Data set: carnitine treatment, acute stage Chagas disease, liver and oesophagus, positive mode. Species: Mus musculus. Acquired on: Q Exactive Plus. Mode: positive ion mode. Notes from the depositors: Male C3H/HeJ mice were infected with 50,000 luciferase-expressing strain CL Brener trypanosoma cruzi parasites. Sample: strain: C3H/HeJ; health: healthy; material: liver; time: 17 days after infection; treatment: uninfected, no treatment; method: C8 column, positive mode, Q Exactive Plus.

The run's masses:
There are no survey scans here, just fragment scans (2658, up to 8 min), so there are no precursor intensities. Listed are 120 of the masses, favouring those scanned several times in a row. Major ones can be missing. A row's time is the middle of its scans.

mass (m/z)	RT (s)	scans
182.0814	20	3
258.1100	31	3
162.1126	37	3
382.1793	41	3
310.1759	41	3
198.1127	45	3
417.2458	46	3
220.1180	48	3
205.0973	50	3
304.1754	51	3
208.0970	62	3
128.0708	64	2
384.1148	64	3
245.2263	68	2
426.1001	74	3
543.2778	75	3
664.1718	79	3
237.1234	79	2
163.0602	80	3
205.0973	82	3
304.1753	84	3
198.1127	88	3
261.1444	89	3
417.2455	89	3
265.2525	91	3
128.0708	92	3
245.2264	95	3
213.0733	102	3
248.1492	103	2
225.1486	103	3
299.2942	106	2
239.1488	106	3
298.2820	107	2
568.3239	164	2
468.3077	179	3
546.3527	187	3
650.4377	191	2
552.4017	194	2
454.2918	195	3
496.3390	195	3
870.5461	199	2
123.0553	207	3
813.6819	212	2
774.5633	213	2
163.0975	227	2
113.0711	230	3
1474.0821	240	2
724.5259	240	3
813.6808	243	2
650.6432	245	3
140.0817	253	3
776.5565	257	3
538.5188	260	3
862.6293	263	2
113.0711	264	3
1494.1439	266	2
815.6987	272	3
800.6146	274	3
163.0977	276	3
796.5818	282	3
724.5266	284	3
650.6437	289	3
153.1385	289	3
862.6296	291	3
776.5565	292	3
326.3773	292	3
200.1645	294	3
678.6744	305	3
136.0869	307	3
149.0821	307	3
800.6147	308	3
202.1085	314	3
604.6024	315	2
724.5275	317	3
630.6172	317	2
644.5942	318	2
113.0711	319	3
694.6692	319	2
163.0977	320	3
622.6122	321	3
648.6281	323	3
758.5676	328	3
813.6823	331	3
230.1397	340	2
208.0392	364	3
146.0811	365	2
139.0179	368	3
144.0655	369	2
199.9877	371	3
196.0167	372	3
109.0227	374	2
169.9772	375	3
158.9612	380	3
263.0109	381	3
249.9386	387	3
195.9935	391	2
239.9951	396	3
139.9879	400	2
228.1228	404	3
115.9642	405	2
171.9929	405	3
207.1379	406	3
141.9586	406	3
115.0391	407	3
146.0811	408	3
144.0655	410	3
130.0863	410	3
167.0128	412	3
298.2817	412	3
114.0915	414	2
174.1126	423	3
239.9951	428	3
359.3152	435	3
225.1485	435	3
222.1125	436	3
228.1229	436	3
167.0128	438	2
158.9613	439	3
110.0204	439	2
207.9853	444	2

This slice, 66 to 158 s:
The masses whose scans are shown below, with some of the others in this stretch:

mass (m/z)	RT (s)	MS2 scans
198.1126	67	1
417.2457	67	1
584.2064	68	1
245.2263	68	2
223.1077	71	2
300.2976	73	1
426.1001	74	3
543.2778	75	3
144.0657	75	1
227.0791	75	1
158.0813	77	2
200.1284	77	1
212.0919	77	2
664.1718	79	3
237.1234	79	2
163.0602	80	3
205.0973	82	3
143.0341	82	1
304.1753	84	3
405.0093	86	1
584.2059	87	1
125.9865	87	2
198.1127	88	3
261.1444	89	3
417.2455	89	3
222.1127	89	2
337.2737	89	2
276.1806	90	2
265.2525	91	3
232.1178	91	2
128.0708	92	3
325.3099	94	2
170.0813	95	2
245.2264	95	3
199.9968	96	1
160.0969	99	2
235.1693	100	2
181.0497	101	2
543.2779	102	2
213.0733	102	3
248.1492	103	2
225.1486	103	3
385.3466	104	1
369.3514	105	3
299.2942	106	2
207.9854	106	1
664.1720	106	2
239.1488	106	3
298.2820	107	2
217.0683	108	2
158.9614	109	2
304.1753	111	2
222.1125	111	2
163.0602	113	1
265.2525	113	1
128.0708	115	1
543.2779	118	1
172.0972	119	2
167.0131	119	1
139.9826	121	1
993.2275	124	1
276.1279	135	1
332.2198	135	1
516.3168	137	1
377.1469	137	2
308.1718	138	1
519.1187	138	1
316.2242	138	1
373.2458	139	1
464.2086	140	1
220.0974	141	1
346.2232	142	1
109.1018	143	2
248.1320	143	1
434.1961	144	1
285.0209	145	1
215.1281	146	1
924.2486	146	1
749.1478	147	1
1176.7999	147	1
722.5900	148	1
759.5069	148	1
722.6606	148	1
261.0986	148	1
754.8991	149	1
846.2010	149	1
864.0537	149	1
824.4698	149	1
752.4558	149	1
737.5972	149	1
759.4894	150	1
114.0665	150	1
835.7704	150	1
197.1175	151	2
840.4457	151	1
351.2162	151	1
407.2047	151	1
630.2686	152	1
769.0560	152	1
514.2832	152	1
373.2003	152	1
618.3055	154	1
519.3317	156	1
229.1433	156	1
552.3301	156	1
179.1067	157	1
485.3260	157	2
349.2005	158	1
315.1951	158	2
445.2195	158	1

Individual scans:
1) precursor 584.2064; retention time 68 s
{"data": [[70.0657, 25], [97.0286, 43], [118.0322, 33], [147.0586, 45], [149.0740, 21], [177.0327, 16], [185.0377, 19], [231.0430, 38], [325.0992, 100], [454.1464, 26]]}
Likely formula C21H37N5O10S2 ([M+H]+, ion C21H38N5O10S2+). This scan alone may not settle the call. (p = 0.88).
Candidates for C21H37N5O10S2 [M+H]+, with the chance of each:
- CC(C)(CO)C(O)C(=O)NCCC(=O)NCCSSCC(NC(=O)CCC(N)C(=O)O)C(=O)NCC(=O)O (in silico) 0.19
- other 0.81
Peak assignments:
- 70.0657 = C4H8N+
- 97.0286 = C5H5O2+
- 118.0322 = C4H8NOS+
- 147.0586 = C5H11N2OS+
- 149.0740 = C5H13N2OS+
- 177.0327 = C5H9N2O3S+
- 185.0377 = C7H9N2O2S+
- 454.1464 = C20H28N3O5S2+

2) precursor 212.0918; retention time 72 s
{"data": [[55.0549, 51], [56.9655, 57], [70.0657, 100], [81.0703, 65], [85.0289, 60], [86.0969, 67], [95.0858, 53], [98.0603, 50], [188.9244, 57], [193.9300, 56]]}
Tentative composition C10H14NO4+. (p = 0.64).
Peak assignments:
- 55.0549 = C4H7+ (loss of C6H7NO4)
- 70.0657 = C4H8N+ (loss of C6H6O4)
- 81.0703 = C6H9+ (loss of C4H5NO4)
- 85.0289 = C4H5O2+ (loss of C6H9NO2)
- 95.0858 = C7H11+ (loss of C3H3NO4)
- 98.0603 = C5H8NO+ (loss of C5H6O3)

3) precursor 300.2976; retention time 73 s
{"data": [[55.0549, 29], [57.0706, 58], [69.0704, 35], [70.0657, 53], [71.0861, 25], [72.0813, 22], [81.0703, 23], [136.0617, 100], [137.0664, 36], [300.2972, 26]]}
Low-mass fragments fit 81.0703 C6H9+, 72.0813 C4H10N+, 71.0861 C5H11+, 70.0657 C4H8N+, 69.0704 C5H9+, 57.0706 C4H9+, 55.0549 C4H7+.

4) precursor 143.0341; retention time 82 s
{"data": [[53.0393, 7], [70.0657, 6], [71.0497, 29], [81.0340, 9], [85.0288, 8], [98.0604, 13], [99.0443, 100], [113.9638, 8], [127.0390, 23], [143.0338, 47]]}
Composition C6H7O4+; not identified further. (p = 0.98).
Peak assignments:
- 53.0393 = C4H5+ (loss of C2H2O4)
- 71.0497 = C4H7O+ (loss of C2O3)
- 81.0340 = C5H5O+ (loss of CH2O3)
- 85.0288 = C4H5O2+ (loss of C2H2O2)
- 99.0443 = C5H7O2+ (loss of CO2)
- 143.0338 = C6H7O4+ precursor

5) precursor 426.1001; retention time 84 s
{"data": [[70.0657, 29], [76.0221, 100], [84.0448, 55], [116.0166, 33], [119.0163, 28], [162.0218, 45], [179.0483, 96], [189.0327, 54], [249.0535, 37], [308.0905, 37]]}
Likely formula C14H23N3O8S2 ([M+H]+, ion C14H24N3O8S2+). (p = 0.91).
Candidates for C14H23N3O8S2 [M+H]+, with the chance of each:
- CSC(CC(=O)O)SCC(NC(=O)CCC(N)C(=O)O)C(=O)NCC(=O)O (in silico) 0.22
- other 0.78
Peak assignments:
- 70.0657 = C4H8N+
- 76.0221 = C2H6NS+
- 84.0448 = C4H6NO+
- 116.0166 = C4H6NOS+
- 119.0163 = C4H7O2S+
- 162.0218 = C5H8NO3S+
- 179.0483 = C5H11N2O3S+
- 189.0327 = C6H9N2O3S+
- 249.0535 = C8H13N2O5S+ (loss of C6H11NO3S)
- 308.0905 = C10H18N3O6S+ (loss of C4H6O2S)

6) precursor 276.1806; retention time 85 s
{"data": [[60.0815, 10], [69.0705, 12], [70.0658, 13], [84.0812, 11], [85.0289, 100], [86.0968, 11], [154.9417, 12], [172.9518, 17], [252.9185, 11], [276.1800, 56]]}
Lipid: CAR 6:0;O (C13H25NO5, [M+H]+). The places of the oxygens and of any double bond are not determined.
Peak assignments:
- 60.0815 = C3H10N+
- 69.0705 = C5H9+
- 70.0658 = C4H8N+
- 84.0812 = C5H10N+ (loss of C8H16O5)
- 85.0289 = C4H5O2+ (loss of C9H21NO3)
- 86.0968 = C5H12N+ (loss of C8H14O5)
- 276.1800 = C13H26NO5+ precursor

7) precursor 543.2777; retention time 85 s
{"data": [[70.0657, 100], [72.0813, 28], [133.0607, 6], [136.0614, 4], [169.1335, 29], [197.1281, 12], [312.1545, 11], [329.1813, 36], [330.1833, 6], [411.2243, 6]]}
Likely formula C23H38N6O9 ([M+H]+, ion C23H39N6O9+). (p = 0.98).
Candidates for C23H38N6O9 [M+H]+, with the chance of each:
- CC(C)C(N)C(=O)NC(CC(=O)O)C(=O)N1CCCC1C(=O)NC(C(=O)NC(CC(N)=O)C(=O)O)C(C)C (in silico) 0.20
- other 0.80
Peak assignments:
- 70.0657 = C4H8N+
- 72.0813 = C4H10N+
- 133.0607 = C4H9N2O3+
- 169.1335 = C9H17N2O+
- 197.1281 = C10H17N2O2+
- 411.2243 = C19H31N4O6+ (loss of C4H8N2O3)

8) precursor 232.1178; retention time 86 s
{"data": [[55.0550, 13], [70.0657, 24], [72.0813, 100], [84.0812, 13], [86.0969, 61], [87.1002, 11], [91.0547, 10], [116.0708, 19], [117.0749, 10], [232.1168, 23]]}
Tentative composition C10H18NO5+. Another ion of the same compound would help confirm this. (p = 0.87).
Peak assignments:
- 55.0550 = C4H7+ (loss of C6H11NO5)
- 70.0657 = C4H8N+ (loss of C6H10O5)
- 72.0813 = C4H10N+ (loss of C6H8O5)
- 84.0812 = C5H10N+ (loss of C5H8O5)
- 86.0969 = C5H12N+ (loss of C5H6O5)
- 91.0547 = C7H7+
- 116.0708 = C5H10NO2+ (loss of C5H8O3)
- 232.1168 = C10H18NO5+ precursor

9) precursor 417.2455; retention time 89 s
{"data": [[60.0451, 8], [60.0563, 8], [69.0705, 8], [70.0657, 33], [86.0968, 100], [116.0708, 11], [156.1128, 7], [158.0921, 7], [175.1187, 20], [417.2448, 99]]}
Likely formula C17H32N6O6 ([M+H]+, ion C17H33N6O6+). (p = 1.00). Class: Polypeptides.
Peak assignments:
- 60.0451 = C2H6NO+
- 69.0705 = C5H9+
- 70.0657 = C4H8N+
- 86.0968 = C5H12N+
- 116.0708 = C5H10NO2+
- 156.1128 = C7H14N3O+
- 158.0921 = C6H12N3O2+
- 175.1187 = C6H15N4O2+
- 417.2448 = C17H33N6O6+ precursor

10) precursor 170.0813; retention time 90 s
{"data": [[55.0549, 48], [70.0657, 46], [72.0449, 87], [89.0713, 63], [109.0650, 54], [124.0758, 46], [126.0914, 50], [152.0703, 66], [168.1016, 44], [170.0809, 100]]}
Composition C8H12NO3+; not identified further. (p = 0.99).
Peak assignments:
- 55.0549 = C4H7+ (loss of C4H5NO3)
- 70.0657 = C4H8N+ (loss of C4H4O3)
- 72.0449 = C3H6NO+ (loss of C5H6O2)
- 109.0650 = C7H9O+ (loss of CH3NO2)
- 124.0758 = C7H10NO+ (loss of CH2O2)
- 126.0914 = C7H12NO+ (loss of CO2)
- 152.0703 = C8H10NO2+ (loss of H2O)
- 170.0809 = C8H12NO3+ precursor

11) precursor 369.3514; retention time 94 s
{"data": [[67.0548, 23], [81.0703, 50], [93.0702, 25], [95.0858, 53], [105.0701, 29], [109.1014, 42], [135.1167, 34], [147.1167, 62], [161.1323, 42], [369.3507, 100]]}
Level 4: C27H45+.
Peak assignments:
- 67.0548 = C5H7+
- 81.0703 = C6H9+
- 93.0702 = C7H9+
- 95.0858 = C7H11+
- 105.0701 = C8H9+
- 109.1014 = C8H13+
- 135.1167 = C10H15+
- 147.1167 = C11H15+
- 161.1323 = C12H17+
- 369.3507 = C27H45+ precursor

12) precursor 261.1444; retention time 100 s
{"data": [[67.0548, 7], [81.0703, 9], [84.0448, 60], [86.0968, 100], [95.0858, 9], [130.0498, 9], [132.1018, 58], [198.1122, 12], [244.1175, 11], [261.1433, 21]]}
Tentative: gamma-Glutamylleucine (C11H20N2O5, [M+H]+), CC(C)CC(NC(=O)CCC(N)C(=O)O)C(=O)O, or a close isomer.
Peak assignments:
- 84.0448 = C4H6NO+ (loss of C7H15NO4)
- 86.0968 = C5H12N+ (loss of C6H9NO5)
- 130.0498 = C5H8NO3+ (loss of C6H13NO2)
- 132.1018 = C6H14NO2+ (loss of C5H7NO3)
- 198.1122 = C10H16NO3+ (loss of CH5NO2)
- 244.1175 = C11H18NO5+ (loss of NH3)
- 261.1433 = C11H21N2O5+ precursor

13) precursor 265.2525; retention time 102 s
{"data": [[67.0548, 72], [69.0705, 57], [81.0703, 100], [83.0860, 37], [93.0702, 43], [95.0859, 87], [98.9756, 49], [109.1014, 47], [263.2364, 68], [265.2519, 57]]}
The ion is best explained as C18H33O+.
Peak assignments:
- 67.0548 = C5H7+ (loss of C13H26O)
- 69.0705 = C5H9+ (loss of C13H24O)
- 81.0703 = C6H9+ (loss of C12H24O)
- 83.0860 = C6H11+ (loss of C12H22O)
- 93.0702 = C7H9+ (loss of C11H24O)
- 95.0859 = C7H11+ (loss of C11H22O)
- 109.1014 = C8H13+ (loss of C10H20O)
- 265.2519 = C18H33O+ precursor

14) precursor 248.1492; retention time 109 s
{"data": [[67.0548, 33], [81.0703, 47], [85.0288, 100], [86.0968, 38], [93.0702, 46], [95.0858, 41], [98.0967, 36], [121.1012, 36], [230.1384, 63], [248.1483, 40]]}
Tentative composition C11H22NO5+. (p = 0.80).
Peak assignments:
- 67.0548 = C5H7+ (loss of C6H15NO5)
- 81.0703 = C6H9+ (loss of C5H13NO5)
- 85.0288 = C4H5O2+ (loss of C7H17NO3)
- 86.0968 = C5H12N+ (loss of C6H10O5)
- 93.0702 = C7H9+
- 95.0858 = C7H11+ (loss of C4H11NO5)
- 98.0967 = C6H12N+ (loss of C5H10O5)
- 121.1012 = C9H13+
- 230.1384 = C11H20NO4+ (loss of H2O)
- 248.1483 = C11H22NO5+ precursor

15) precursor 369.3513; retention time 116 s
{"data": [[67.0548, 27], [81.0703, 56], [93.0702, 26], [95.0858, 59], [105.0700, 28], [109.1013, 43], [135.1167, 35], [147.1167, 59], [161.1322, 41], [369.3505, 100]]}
Level 4: C27H45+.
Peak assignments:
- 67.0548 = C5H7+
- 81.0703 = C6H9+
- 93.0702 = C7H9+
- 95.0858 = C7H11+
- 105.0700 = C8H9+
- 109.1013 = C8H13+
- 135.1167 = C10H15+
- 147.1167 = C11H15+
- 161.1322 = C12H17+
- 369.3505 = C27H45+ precursor

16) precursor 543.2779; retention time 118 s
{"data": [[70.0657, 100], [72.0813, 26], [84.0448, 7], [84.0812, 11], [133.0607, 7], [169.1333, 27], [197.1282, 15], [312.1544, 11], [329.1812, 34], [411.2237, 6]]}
Likely formula C23H38N6O9 ([M+H]+, ion C23H39N6O9+). (p = 0.98). Class: Polypeptides.
Candidates for C23H38N6O9 [M+H]+, with the chance of each:
- CC(C)C(N)C(=O)NC(CC(=O)O)C(=O)N1CCCC1C(=O)NC(C(=O)NC(CC(N)=O)C(=O)O)C(C)C (in silico) 0.15
- other 0.85
Peak assignments:
- 70.0657 = C4H8N+
- 72.0813 = C4H10N+
- 84.0448 = C4H6NO+
- 84.0812 = C5H10N+
- 133.0607 = C4H9N2O3+
- 169.1333 = C9H17N2O+
- 197.1282 = C10H17N2O2+
- 411.2237 = C19H31N4O6+ (loss of C4H8N2O3)

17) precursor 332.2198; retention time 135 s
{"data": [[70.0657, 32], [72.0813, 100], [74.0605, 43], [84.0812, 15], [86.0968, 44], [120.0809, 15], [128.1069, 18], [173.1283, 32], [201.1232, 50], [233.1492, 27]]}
Likely formula C15H29N3O5 ([M+H]+, ion C15H30N3O5+). (p = 0.99). Class: Polypeptides.
Candidates for C15H29N3O5 [M+H]+, with the chance of each:
- Val-Thr-Leu, CC(C)CC(NC(=O)C(NC(=O)C(N)C(C)C)C(C)O)C(=O)O 0.13
- Val-Thr-Ile, CCC(C)C(NC(=O)C(NC(=O)C(N)C(C)C)C(C)O)C(=O)O 0.05
- other 0.82
Peak assignments:
- 70.0657 = C4H8N+
- 72.0813 = C4H10N+
- 74.0605 = C3H8NO+
- 84.0812 = C5H10N+
- 86.0968 = C5H12N+
- 120.0809 = C8H10N+
- 128.1069 = C7H14NO+
- 173.1283 = C8H17N2O2+ (loss of C7H13NO3)
- 201.1232 = C9H17N2O3+ (loss of C6H13NO2)
- 233.1492 = C10H21N2O4+ (loss of C5H9NO)

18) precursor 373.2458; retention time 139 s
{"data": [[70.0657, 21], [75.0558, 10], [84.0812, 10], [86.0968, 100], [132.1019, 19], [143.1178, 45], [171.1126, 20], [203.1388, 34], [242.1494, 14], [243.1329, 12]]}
Likely formula C17H32N4O5 ([M+H]+, ion C17H33N4O5+). (p = 0.96).
Peak assignments:
- 70.0657 = C4H8N+
- 75.0558 = C2H7N2O+
- 84.0812 = C5H10N+
- 86.0968 = C5H12N+
- 132.1019 = C6H14NO2+
- 143.1178 = C7H15N2O+
- 171.1126 = C8H15N2O2+
- 203.1388 = C9H19N2O3+ (loss of C8H14N2O2)
- 242.1494 = C11H20N3O3+ (loss of C6H13NO2)

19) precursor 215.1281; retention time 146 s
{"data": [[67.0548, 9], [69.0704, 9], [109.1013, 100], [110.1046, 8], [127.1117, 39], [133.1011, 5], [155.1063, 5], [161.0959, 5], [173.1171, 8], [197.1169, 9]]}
Composition C11H19O4+; not identified further. (p = 1.00).
Peak assignments:
- 67.0548 = C5H7+ (loss of C6H12O4)
- 69.0704 = C5H9+ (loss of C6H10O4)
- 109.1013 = C8H13+ (loss of C3H6O4)
- 127.1117 = C8H15O+ (loss of C3H4O3)
- 133.1011 = C10H13+
- 155.1063 = C9H15O2+ (loss of C2H4O2)
- 161.0959 = C11H13O+ (loss of 3 H2O)
- 173.1171 = C9H17O3+ (loss of C2H2O)
- 197.1169 = C11H17O3+ (loss of H2O)

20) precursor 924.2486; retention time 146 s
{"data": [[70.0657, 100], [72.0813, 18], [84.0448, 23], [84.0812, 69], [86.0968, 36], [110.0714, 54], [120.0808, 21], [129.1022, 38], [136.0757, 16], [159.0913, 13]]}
Low-mass fragments fit 159.0913 C10H11N2+, 120.0808 C8H10N+, 110.0714 C5H8N3+, 86.0968 C5H12N+, 84.0812 C5H10N+, 84.0448 C4H6NO+, 72.0813 C4H10N+, 70.0657 C4H8N+.

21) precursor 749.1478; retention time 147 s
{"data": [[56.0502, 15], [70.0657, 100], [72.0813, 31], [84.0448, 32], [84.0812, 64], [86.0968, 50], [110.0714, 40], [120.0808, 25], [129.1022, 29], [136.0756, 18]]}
Low-mass fragments fit 120.0808 C8H10N+, 110.0714 C5H8N3+, 86.0968 C5H12N+, 84.0812 C5H10N+, 84.0448 C4H6NO+, 72.0813 C4H10N+, 70.0657 C4H8N+, 56.0502 C3H6N+.

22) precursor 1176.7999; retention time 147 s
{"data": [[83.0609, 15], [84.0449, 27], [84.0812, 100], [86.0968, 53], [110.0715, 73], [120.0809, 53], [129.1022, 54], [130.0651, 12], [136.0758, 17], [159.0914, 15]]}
Low-mass fragments fit 159.0914 C10H11N2+, 130.0651 C9H8N+, 120.0809 C8H10N+, 110.0715 C5H8N3+, 86.0968 C5H12N+, 84.0812 C5H10N+, 84.0449 C4H6NO+, 83.0609 C4H7N2+.

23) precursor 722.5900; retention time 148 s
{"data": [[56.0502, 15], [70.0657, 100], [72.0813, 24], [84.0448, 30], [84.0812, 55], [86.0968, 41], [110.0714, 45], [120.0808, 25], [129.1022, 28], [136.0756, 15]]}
Low-mass fragments fit 120.0808 C8H10N+, 110.0714 C5H8N3+, 86.0968 C5H12N+, 84.0812 C5H10N+, 84.0448 C4H6NO+, 72.0813 C4H10N+, 70.0657 C4H8N+, 56.0502 C3H6N+. Candidate ion formulas, none certain: C38H80N3O9+ 0.44.

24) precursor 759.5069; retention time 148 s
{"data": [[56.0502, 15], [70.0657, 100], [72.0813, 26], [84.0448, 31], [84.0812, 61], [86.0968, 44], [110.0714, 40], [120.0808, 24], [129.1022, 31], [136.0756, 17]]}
Low-mass fragments fit 120.0808 C8H10N+, 110.0714 C5H8N3+, 86.0968 C5H12N+, 84.0812 C5H10N+, 84.0448 C4H6NO+, 72.0813 C4H10N+, 70.0657 C4H8N+, 56.0502 C3H6N+.

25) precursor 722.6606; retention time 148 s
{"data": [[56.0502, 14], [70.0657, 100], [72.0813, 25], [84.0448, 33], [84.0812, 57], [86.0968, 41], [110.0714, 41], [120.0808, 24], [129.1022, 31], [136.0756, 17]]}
Low-mass fragments fit 120.0808 C8H10N+, 110.0714 C5H8N3+, 86.0968 C5H12N+, 84.0812 C5H10N+, 84.0448 C4H6NO+, 72.0813 C4H10N+, 70.0657 C4H8N+, 56.0502 C3H6N+.

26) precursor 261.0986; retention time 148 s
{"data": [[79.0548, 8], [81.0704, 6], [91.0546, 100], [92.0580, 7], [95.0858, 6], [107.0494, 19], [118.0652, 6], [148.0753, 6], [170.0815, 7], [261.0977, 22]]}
C12H12N4O3, [M+H]+: Benznidazole or an isomer (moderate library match). O=C(Cn1ccnc1[N+](=O)[O-])NCc1ccccc1.
Peak assignments:
- 79.0548 = C6H7+ (loss of C6H6N4O3)
- 91.0546 = C7H7+ (loss of C5H6N4O3)
- 107.0494 = C7H7O+ (loss of C5H6N4O2)
- 118.0652 = C8H8N+ (loss of C4H5N3O3)
- 148.0753 = C9H10NO+ (loss of C3H3N3O2)
- 261.0977 = C12H13N4O3+ precursor

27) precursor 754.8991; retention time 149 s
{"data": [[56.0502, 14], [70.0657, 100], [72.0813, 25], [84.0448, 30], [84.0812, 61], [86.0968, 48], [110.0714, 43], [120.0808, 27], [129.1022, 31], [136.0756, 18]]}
Low-mass fragments fit 120.0808 C8H10N+, 110.0714 C5H8N3+, 86.0968 C5H12N+, 84.0812 C5H10N+, 84.0448 C4H6NO+, 72.0813 C4H10N+, 70.0657 C4H8N+, 56.0502 C3H6N+.

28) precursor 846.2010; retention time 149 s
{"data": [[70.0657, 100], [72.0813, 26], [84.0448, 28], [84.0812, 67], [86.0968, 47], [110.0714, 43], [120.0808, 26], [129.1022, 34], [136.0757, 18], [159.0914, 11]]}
Low-mass fragments fit 159.0914 C10H11N2+, 120.0808 C8H10N+, 110.0714 C5H8N3+, 86.0968 C5H12N+, 84.0812 C5H10N+, 84.0448 C4H6NO+, 72.0813 C4H10N+, 70.0657 C4H8N+.

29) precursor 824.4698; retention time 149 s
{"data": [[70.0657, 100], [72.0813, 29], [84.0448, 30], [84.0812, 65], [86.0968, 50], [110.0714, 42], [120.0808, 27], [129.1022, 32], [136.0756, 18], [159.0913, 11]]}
Low-mass fragments fit 159.0913 C10H11N2+, 120.0808 C8H10N+, 110.0714 C5H8N3+, 86.0968 C5H12N+, 84.0812 C5H10N+, 84.0448 C4H6NO+, 72.0813 C4H10N+, 70.0657 C4H8N+.

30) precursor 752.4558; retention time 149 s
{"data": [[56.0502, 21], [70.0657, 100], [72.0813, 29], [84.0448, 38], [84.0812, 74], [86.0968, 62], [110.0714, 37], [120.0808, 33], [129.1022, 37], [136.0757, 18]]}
Low-mass fragments fit 120.0808 C8H10N+, 110.0714 C5H8N3+, 86.0968 C5H12N+, 84.0812 C5H10N+, 84.0448 C4H6NO+, 72.0813 C4H10N+, 70.0657 C4H8N+, 56.0502 C3H6N+.

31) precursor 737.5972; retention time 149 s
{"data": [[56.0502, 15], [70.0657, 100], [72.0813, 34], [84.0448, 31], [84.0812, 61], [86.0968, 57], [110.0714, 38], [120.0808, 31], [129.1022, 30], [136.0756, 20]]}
Low-mass fragments fit 120.0808 C8H10N+, 110.0714 C5H8N3+, 86.0968 C5H12N+, 84.0812 C5H10N+, 84.0448 C4H6NO+, 72.0813 C4H10N+, 70.0657 C4H8N+, 56.0502 C3H6N+.

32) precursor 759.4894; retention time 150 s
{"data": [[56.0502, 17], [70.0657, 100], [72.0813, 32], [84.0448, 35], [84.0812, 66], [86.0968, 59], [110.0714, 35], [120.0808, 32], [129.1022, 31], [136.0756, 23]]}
Low-mass fragments fit 120.0808 C8H10N+, 110.0714 C5H8N3+, 86.0968 C5H12N+, 84.0812 C5H10N+, 84.0448 C4H6NO+, 72.0813 C4H10N+, 70.0657 C4H8N+, 56.0502 C3H6N+.

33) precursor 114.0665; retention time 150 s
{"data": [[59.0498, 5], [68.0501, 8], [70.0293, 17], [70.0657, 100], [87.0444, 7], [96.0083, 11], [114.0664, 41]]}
Likely formula C4H7N3O ([M+H]+, ion C4H8N3O+).

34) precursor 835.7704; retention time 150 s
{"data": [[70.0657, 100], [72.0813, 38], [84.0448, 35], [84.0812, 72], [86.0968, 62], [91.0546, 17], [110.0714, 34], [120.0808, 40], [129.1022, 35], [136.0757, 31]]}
Low-mass fragments fit 120.0808 C8H10N+, 110.0714 C5H8N3+, 91.0546 C7H7+, 86.0968 C5H12N+, 84.0812 C5H10N+, 84.0448 C4H6NO+, 72.0813 C4H10N+, 70.0657 C4H8N+.

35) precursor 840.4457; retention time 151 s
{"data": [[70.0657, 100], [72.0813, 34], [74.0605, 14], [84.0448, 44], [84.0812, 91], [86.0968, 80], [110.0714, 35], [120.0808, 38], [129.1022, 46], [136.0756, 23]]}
Low-mass fragments fit 120.0808 C8H10N+, 110.0714 C5H8N3+, 86.0968 C5H12N+, 84.0812 C5H10N+, 84.0448 C4H6NO+, 74.0605 C3H8NO+, 72.0813 C4H10N+, 70.0657 C4H8N+.

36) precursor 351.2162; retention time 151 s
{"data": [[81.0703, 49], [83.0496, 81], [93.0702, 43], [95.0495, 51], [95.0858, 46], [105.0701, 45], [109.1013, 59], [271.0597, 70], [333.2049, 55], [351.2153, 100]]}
Composition C20H31O5+; not identified further. (p = 1.00).
Peak assignments:
- 81.0703 = C6H9+
- 83.0496 = C5H7O+
- 93.0702 = C7H9+
- 95.0495 = C6H7O+
- 95.0858 = C7H11+
- 105.0701 = C8H9+
- 109.1013 = C8H13+
- 333.2049 = C20H29O4+ (loss of H2O)
- 351.2153 = C20H31O5+ precursor

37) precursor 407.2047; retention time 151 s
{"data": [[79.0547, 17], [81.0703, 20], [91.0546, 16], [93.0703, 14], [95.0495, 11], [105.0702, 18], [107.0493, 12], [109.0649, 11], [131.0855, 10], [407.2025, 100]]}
Low-mass fragments fit 131.0855 C10H11+, 107.0493 C7H7O+, 105.0702 C8H9+, 95.0495 C6H7O+, 93.0703 C7H9+, 91.0546 C7H7+, 81.0703 C6H9+, 79.0547 C6H7+.

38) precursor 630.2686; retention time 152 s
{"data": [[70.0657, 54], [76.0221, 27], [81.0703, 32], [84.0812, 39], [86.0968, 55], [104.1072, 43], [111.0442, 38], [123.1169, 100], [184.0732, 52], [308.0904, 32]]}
Low-mass fragments fit 123.1169 C9H15+, 104.1072 C5H14NO+, 86.0968 C5H12N+, 84.0812 C5H10N+, 81.0703 C6H9+, 70.0657 C4H8N+.

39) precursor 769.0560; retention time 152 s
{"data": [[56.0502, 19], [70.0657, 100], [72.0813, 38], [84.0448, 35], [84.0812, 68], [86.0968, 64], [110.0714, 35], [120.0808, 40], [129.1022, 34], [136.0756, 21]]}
Low-mass fragments fit 120.0808 C8H10N+, 110.0714 C5H8N3+, 86.0968 C5H12N+, 84.0812 C5H10N+, 84.0448 C4H6NO+, 72.0813 C4H10N+, 70.0657 C4H8N+, 56.0502 C3H6N+.

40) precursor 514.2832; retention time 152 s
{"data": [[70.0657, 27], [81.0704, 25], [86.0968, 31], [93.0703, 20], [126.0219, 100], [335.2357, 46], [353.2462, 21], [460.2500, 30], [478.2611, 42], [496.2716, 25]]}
Likely formula C26H43NO7S ([M+H]+, ion C26H44NO7S+). (p = 0.88). Class: Steroids and steroid derivatives.
Candidates for C26H43NO7S [M+H]+, with the chance of each:
- CC(CCC(=O)NCCS(=O)(=O)O)C1CCC2C3C(=O)C(O)C4CC(O)CCC4(C)C3CCC12C (in silico) 0.06
- 7-oxo-taurodeoxycholate, CC(CCC(=O)NCCS(=O)(=O)O)C1CCC2C3C(=O)CC4CC(O)CCC4(C)C3CC(O)C12C 0.06
- other 0.88
Peak assignments:
- 70.0657 = C4H8N+
- 81.0704 = C6H9+
- 86.0968 = C5H12N+
- 93.0703 = C7H9+
- 126.0219 = C2H8NO3S+
- 478.2611 = C26H40NO5S+ (loss of 2 H2O)
- 496.2716 = C26H42NO6S+ (loss of H2O)

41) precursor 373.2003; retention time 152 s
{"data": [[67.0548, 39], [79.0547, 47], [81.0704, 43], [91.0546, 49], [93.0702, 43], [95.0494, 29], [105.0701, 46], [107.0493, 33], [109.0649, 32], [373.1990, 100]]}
Composition C20H30NaO5+; not identified further. Another ion of the same compound would help confirm this. (p = 0.93).
Peak assignments:
- 67.0548 = C5H7+
- 79.0547 = C6H7+
- 81.0704 = C6H9+
- 91.0546 = C7H7+
- 93.0702 = C7H9+
- 95.0494 = C6H7O+
- 105.0701 = C8H9+
- 107.0493 = C7H7O+
- 109.0649 = C7H9O+
- 373.1990 = C20H30NaO5+ precursor

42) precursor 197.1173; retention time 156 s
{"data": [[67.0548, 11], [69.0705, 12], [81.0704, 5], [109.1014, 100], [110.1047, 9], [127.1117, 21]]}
Composition C11H17O3+; not identified further. (p = 0.98).
Peak assignments:
- 67.0548 = C5H7+ (loss of C6H10O3)
- 69.0705 = C5H9+ (loss of C6H8O3)
- 81.0704 = C6H9+ (loss of C5H8O3)
- 109.1014 = C8H13+ (loss of C3H4O3)
- 127.1117 = C8H15O+ (loss of C3H2O2)

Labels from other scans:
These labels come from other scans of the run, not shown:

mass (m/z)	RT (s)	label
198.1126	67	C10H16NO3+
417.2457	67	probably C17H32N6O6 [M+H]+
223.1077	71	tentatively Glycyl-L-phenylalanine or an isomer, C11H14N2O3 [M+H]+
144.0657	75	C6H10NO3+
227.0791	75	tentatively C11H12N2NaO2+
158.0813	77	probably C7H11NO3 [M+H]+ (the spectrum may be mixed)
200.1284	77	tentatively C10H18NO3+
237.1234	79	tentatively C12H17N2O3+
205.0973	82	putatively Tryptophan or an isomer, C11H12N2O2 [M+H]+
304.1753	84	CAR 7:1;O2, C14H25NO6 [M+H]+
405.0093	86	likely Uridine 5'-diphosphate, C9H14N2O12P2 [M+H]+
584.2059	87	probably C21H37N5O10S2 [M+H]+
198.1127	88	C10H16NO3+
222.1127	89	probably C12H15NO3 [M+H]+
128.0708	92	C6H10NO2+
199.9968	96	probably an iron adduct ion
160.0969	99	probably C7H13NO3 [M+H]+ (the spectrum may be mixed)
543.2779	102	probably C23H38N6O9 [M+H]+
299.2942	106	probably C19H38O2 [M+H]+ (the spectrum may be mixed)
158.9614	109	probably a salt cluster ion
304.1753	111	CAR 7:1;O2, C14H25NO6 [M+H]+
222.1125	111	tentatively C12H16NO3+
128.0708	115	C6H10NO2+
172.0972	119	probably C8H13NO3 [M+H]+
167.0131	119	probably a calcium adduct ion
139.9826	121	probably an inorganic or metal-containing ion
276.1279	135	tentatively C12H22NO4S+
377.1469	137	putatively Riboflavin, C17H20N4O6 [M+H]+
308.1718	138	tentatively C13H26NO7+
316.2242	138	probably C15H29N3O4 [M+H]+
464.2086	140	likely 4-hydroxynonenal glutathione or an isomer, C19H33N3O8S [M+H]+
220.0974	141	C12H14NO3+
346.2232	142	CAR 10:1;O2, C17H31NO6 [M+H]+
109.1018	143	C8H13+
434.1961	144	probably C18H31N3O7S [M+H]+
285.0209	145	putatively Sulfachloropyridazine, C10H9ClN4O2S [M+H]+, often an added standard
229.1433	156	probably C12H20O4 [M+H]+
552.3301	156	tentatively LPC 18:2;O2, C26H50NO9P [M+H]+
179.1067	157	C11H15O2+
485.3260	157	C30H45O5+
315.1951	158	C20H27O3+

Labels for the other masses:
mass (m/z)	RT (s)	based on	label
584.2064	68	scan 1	probably C21H37N5O10S2 [M+H]+
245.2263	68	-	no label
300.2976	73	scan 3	no label
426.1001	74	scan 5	probably C14H23N3O8S2 [M+H]+
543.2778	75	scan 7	probably C23H38N6O9 [M+H]+
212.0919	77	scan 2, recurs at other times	tentatively C10H14NO4+ (perhaps background, or a peak's tail)
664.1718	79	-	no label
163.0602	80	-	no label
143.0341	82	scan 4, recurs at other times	C6H7O4+ (perhaps background, or a peak's tail)
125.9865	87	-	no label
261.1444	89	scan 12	tentatively gamma-Glutamylleucine or an isomer, C11H20N2O5 [M+H]+
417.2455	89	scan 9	probably C17H32N6O6 [M+H]+
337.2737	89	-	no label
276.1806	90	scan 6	CAR 6:0;O, C13H25NO5 [M+H]+
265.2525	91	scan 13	C18H33O+
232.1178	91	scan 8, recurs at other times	tentatively C10H18NO5+ (perhaps background, or a peak's tail)
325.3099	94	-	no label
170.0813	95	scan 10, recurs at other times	C8H12NO3+ (perhaps background, or a peak's tail)
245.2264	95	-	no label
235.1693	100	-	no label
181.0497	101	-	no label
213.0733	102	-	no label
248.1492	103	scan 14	tentatively C11H22NO5+
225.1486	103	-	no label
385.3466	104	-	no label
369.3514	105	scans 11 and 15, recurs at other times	C27H45+ (perhaps background, or a peak's tail)
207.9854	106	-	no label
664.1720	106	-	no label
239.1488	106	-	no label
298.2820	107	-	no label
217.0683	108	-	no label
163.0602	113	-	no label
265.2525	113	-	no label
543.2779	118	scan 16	probably C23H38N6O9 [M+H]+
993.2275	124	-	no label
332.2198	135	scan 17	probably C15H29N3O5 [M+H]+
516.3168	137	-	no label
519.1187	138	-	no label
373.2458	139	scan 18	probably C17H32N4O5 [M+H]+
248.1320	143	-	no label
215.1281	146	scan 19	C11H19O4+
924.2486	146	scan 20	no label
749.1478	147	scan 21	no label
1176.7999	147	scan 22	no label
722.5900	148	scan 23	no label
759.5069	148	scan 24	no label
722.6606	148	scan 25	no label
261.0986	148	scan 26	tentatively Benznidazole or an isomer, C12H12N4O3 [M+H]+
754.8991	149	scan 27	no label
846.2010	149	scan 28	no label
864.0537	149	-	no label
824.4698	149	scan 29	no label
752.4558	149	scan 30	no label
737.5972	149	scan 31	no label
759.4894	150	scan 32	no label
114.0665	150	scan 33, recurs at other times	probably C4H7N3O [M+H]+ (perhaps background, or a peak's tail)
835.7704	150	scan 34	no label
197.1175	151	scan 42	C11H17O3+
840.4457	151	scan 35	no label
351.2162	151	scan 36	C20H31O5+
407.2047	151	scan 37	no label
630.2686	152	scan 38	no label
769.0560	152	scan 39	no label
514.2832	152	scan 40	probably C26H43NO7S [M+H]+
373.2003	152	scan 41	probably C20H30NaO5+
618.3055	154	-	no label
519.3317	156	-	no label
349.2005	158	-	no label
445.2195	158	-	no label